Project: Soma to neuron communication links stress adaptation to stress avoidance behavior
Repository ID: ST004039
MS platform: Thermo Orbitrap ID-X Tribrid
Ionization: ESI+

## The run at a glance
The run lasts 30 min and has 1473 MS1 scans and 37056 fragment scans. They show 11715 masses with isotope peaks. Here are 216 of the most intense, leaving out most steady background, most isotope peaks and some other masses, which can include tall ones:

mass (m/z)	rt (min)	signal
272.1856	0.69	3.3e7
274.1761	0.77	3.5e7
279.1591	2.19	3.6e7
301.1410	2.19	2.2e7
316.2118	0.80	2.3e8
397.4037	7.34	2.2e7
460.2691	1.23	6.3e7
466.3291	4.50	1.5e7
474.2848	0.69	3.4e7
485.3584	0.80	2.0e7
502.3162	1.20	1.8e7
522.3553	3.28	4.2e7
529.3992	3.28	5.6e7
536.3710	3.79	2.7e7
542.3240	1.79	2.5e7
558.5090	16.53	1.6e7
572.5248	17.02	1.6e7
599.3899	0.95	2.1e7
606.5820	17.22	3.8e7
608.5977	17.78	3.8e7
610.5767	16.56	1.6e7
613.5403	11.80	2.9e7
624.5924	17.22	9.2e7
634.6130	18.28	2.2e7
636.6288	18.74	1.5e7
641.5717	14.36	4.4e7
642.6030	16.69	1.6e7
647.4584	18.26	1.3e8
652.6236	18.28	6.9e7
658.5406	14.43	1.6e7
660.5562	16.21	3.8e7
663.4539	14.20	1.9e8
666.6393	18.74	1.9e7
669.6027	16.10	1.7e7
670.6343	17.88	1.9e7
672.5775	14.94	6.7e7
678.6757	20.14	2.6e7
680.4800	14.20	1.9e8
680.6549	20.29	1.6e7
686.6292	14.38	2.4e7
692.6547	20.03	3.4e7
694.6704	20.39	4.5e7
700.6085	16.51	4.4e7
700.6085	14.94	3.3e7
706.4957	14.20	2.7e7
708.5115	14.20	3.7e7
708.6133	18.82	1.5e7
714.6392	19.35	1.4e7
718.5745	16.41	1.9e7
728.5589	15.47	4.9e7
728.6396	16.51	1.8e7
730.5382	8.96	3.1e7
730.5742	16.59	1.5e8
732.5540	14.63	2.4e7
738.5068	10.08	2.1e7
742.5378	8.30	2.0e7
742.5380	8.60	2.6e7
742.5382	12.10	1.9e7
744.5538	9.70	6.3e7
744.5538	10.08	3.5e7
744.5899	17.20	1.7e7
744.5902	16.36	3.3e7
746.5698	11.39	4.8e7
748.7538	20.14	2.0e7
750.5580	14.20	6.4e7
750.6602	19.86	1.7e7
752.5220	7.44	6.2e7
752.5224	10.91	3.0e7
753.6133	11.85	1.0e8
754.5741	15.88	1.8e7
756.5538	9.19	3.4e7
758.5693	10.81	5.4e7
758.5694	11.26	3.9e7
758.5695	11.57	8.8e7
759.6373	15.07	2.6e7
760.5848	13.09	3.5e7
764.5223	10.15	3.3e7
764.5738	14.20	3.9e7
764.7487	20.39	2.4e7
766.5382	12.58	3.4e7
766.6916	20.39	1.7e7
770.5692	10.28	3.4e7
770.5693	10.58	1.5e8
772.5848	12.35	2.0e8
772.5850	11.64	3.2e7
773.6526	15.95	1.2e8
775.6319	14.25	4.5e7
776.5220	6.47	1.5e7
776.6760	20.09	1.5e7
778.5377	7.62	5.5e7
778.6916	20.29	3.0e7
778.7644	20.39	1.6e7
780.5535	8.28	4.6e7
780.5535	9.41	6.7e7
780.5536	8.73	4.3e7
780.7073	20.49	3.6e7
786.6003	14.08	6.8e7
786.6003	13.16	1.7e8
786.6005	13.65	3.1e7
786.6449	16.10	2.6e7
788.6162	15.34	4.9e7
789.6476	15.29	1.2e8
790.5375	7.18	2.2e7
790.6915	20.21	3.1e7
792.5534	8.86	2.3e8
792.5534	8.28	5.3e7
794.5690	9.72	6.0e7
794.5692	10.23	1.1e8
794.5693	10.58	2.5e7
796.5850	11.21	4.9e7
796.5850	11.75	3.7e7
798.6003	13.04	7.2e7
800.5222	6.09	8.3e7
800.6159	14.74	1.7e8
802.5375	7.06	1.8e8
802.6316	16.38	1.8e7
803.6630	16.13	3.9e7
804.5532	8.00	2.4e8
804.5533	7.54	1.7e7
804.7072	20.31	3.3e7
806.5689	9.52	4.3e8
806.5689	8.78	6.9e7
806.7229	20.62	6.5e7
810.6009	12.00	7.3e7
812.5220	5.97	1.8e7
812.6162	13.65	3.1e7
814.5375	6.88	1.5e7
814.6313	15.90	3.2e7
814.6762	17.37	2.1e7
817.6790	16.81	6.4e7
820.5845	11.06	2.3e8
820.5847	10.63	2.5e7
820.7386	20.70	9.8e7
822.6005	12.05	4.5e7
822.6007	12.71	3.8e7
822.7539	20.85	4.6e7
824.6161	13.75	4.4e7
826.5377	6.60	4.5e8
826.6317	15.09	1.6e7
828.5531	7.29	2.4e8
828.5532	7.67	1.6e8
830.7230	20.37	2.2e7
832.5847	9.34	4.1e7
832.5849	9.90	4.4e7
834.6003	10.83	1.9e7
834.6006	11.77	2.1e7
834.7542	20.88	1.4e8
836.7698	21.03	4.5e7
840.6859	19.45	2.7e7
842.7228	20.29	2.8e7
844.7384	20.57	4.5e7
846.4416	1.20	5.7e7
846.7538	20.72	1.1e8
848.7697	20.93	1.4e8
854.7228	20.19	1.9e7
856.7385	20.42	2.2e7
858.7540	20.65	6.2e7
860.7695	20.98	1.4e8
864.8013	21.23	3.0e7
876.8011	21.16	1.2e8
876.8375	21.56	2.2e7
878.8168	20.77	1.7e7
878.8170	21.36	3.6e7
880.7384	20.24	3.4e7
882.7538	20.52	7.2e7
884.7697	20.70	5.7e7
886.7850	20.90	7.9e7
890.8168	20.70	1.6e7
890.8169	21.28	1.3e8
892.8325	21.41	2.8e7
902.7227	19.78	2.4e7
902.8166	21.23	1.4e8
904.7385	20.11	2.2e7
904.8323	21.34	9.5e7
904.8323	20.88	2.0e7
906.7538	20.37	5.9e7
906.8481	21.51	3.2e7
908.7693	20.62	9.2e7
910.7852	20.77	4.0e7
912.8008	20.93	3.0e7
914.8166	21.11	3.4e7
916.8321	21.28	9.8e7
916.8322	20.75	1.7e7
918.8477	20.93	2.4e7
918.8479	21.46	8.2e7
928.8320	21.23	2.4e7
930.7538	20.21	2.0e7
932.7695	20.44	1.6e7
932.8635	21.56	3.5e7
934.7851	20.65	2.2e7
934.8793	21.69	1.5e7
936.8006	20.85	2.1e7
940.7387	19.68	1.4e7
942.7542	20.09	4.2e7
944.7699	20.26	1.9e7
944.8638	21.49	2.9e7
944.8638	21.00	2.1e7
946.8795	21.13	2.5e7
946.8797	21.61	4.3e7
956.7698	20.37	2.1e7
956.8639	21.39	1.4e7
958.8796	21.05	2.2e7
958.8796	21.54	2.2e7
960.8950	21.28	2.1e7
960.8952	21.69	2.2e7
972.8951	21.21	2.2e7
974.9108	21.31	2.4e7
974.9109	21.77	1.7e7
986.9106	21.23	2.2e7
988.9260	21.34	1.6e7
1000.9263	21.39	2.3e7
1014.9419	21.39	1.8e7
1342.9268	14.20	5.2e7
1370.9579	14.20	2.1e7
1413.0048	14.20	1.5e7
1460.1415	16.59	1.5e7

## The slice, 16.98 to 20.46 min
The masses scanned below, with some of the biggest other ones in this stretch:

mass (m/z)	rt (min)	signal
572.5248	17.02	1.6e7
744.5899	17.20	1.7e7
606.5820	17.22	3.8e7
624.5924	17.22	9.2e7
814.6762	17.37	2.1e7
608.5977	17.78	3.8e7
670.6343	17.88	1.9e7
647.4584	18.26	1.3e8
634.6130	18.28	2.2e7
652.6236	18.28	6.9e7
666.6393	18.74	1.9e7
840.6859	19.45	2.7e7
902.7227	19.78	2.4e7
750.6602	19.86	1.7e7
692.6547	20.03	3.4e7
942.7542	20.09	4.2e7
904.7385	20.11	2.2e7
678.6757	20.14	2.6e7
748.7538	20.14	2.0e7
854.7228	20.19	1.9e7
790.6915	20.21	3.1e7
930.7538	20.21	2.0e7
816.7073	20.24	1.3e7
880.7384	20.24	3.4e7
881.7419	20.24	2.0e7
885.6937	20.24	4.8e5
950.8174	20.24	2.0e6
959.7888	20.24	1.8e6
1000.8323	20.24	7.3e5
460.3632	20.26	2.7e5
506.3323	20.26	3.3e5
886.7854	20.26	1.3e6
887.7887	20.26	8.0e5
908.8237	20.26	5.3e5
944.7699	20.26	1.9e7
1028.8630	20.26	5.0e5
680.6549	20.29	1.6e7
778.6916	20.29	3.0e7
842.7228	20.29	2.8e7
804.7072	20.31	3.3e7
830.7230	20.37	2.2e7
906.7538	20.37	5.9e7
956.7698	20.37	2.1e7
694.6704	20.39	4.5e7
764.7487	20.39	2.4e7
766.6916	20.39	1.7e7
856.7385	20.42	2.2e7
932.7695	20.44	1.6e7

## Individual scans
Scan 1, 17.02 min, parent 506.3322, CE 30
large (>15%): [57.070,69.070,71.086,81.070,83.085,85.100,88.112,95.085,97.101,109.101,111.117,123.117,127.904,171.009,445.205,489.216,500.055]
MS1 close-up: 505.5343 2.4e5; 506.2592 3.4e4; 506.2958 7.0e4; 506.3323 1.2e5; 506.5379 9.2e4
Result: Ion formula probably C25H48NO9+. Confidence 0.55. The spectrum may be mixed.
Candidates for C25H47NO9 [M+H]+, with the chance of each:
- 0.14 AAL Toxin Tb2, CCC(C)C(OC(=O)CC(CC(=O)O)C(=O)O)C(O)CC(C)CCCCCCC(O)CC(O)CN
- 0.86 not listed
Assigned peaks:
- 123.117: C9H15+
- 111.117: C8H15+
- 109.101: C8H13+
- 97.101: C7H13+
- 95.085: C7H11+
- 88.112: C5H14N+
- 85.100: C6H13+
- 83.085: C6H11+
- 81.070: C6H9+
- 71.086: C5H11+
- 69.070: C5H9+
- 57.070: C4H9+

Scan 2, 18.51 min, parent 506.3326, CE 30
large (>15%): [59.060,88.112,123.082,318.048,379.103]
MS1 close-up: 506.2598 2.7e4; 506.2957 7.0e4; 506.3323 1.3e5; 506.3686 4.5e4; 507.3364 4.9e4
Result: Small ions: 88.112 C5H14N+, 59.060 C2H7N2+. No formula scored well. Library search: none. The spectrum may be mixed.

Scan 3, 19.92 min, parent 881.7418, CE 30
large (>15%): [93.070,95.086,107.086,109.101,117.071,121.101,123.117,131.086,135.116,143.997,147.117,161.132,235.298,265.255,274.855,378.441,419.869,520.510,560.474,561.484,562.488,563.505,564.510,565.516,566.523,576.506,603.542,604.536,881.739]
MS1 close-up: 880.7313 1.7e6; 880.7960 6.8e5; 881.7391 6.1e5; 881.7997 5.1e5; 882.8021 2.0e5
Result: The ion is C56H98NO6+. Confidence 0.98. Likely class: Glycerolipids. The selected precursor is its M+1 isotope peak.

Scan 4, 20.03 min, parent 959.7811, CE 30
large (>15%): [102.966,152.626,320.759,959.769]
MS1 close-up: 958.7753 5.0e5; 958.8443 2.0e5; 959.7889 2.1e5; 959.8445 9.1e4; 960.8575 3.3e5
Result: Ion formula probably C61H103N2O6+. Another ion of the same compound would help confirm this. Much of the strong signal is not assigned to this ion.

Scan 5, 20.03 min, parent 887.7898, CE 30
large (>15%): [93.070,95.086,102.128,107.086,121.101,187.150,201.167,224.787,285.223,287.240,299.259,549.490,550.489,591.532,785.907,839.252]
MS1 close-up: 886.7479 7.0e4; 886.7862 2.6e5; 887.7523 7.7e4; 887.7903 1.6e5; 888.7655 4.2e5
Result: The ion is C56H104NO6+. The selected precursor is its M+1 isotope peak.

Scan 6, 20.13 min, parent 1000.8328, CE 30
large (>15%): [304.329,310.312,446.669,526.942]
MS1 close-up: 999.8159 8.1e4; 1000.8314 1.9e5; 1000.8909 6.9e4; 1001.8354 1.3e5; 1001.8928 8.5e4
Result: Ion formula probably C65H110NO6+. Much of the strong signal is not assigned to this ion.

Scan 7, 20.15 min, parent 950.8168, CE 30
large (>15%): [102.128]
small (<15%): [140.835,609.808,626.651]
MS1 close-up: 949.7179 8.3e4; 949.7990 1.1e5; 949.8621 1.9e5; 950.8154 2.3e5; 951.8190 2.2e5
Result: Ion formula probably C61H108NO6+. Confidence 0.85.
Assigned peaks:
- 102.128: C6H16N+

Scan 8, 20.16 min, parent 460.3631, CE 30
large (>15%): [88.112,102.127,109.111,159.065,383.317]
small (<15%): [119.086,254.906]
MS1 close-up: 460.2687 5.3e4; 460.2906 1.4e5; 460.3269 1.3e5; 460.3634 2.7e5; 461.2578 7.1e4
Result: The ion is C25H50NO6+. Confidence 0.96.
Assigned peaks:
- 159.065: C7H11O4+
- 119.086: C9H11+

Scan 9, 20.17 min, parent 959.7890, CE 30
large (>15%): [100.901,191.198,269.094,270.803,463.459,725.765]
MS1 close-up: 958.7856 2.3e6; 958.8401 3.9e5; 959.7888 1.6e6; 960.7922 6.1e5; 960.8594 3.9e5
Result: Ion formula probably C62H104NO6+. The selected precursor is its M+1 isotope peak.

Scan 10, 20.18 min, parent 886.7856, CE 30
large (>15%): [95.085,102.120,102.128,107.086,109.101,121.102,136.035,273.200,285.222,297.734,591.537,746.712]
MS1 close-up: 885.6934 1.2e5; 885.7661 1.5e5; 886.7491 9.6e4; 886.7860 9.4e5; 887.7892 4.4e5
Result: The ion is C56H104NO6+. Confidence 1.00. Likely class: Glycerolipids.
Assigned peaks:
- 121.102: C9H13+
- 109.101: C8H13+
- 107.086: C8H11+
- 95.085: C7H11+

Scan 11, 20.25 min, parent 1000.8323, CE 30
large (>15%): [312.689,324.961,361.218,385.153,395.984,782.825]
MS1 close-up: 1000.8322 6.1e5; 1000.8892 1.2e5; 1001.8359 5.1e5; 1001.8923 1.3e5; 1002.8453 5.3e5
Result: Ion formula probably C65H110NO6+.

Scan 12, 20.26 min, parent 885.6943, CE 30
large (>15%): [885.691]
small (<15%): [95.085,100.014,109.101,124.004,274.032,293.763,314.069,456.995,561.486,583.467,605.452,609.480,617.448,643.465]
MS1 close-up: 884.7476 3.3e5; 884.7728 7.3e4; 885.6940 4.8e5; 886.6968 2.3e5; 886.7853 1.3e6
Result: The ion is C56H94NaO6+. A better scan would help confirm this.

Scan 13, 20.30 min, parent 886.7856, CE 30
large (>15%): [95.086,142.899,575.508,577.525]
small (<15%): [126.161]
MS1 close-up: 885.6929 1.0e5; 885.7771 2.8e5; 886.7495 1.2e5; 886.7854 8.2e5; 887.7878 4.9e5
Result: The ion is C56H104NO6+.

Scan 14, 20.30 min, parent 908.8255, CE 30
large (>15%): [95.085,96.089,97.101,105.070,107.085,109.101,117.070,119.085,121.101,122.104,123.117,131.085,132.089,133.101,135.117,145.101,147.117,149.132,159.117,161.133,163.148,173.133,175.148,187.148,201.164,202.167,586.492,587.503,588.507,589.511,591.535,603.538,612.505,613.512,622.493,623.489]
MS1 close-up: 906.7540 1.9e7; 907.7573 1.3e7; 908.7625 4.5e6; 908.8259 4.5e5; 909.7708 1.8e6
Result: Small ions: 163.148 C12H19+, 149.132 C11H17+, 145.101 C11H13+, 135.117 C10H15+, 133.101 C10H13+, 131.085 C10H11+, 123.117 C9H15+, 121.101 C9H13+, 119.085 C9H11+, 117.070 C9H9+, 109.101 C8H13+, 107.085 C8H11+, 105.070 C8H9+, 97.101 C7H13+, 95.085 C7H11+. No formula scored well. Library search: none. The spectrum may be mixed.

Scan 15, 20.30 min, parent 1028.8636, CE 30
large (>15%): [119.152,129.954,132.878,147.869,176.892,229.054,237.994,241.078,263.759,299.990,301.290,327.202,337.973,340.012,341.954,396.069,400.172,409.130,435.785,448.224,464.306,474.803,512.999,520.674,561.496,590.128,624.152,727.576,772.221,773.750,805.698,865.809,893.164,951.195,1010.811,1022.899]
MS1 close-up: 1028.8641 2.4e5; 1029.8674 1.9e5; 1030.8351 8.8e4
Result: Ion formula probably C67H114NO6+. Much of the strong signal is not assigned to this ion.

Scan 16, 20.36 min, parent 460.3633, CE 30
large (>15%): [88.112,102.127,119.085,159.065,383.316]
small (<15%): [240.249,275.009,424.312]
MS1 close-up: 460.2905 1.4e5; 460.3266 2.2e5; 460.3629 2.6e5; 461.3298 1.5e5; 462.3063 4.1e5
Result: The ion is C25H50NO6+. Confidence 0.96.
Assigned peaks:
- 159.065: C7H11O4+
- 119.085: C9H11+

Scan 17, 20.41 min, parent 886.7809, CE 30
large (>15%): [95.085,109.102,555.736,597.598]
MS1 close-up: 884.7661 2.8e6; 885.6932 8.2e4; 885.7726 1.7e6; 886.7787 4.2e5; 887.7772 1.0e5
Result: Ion formula probably C54H105NNaO6+. Another ion of the same compound would help confirm this. Confidence 0.68.
Assigned peaks:
- 109.102: C8H13+
- 95.085: C7H11+

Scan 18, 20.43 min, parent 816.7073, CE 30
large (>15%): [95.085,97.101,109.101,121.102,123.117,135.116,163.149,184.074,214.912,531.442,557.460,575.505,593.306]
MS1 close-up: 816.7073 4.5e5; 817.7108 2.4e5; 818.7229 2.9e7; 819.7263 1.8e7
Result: Lipid: TG 48:4 (C51H90O6, [M+NH4]+).
Assigned peaks:
- 135.116: C10H15+
- 123.117: C9H15+
- 121.102: C9H13+
- 109.101: C8H13+
- 97.101: C7H13+
- 95.085: C7H11+

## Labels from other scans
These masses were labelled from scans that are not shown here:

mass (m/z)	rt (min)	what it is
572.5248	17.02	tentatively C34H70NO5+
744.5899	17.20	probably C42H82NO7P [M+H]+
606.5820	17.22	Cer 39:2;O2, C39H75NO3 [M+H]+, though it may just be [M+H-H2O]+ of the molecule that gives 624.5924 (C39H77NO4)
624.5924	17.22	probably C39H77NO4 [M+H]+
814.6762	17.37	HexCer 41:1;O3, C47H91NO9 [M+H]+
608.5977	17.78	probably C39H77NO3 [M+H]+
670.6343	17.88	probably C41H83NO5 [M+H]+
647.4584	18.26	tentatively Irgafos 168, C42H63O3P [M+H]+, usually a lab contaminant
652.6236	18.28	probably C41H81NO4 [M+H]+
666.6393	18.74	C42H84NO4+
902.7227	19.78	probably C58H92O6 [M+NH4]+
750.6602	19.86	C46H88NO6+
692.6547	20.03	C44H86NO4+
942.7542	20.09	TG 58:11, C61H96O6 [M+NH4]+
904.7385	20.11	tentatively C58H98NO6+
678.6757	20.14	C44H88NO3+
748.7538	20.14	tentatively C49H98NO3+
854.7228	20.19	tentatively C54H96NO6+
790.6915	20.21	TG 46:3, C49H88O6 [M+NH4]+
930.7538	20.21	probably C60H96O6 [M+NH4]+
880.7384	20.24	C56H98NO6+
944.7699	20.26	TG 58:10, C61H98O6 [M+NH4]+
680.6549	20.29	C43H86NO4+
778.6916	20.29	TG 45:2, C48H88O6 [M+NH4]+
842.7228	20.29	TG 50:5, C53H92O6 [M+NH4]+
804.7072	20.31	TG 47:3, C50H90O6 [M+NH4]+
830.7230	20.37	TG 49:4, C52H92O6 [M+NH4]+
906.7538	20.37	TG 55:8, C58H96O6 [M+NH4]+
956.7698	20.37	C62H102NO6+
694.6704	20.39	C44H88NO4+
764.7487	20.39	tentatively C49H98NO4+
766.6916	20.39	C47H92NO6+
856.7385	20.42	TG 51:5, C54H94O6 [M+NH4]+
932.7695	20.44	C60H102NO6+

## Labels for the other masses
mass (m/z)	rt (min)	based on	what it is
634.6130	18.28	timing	probably [M+H-H2O]+ of the molecule that gives 652.6236 (C41H81NO4)
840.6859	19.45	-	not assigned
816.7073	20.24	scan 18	TG 48:4, C51H90O6 [M+NH4]+
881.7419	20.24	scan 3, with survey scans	probably an isotope peak of 880.7384
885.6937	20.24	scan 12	probably C56H94NaO6+
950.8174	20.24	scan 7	tentatively C61H108NO6+
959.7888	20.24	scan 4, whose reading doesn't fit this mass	not assigned
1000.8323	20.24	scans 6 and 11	tentatively C65H110NO6+ (the spectrum may be mixed)
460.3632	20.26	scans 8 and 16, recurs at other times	C25H50NO6+ (perhaps background, or a peak's tail)
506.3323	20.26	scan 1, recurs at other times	tentatively C25H48NO9+ (the spectrum may be mixed) (perhaps background, or a peak's tail)
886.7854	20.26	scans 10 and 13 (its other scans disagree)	C56H104NO6+
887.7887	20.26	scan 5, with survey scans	probably an isotope peak of 886.7854
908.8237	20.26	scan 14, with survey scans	probably an isotope peak of 907.8152
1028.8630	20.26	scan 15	tentatively C67H114NO6+ (the spectrum may be mixed)

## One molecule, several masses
- At 18.28 min, 2 masses probably come from one molecule, C41H81NO4: 652.6236 [M+H]+ and 634.6130 [M+H-H2O]+.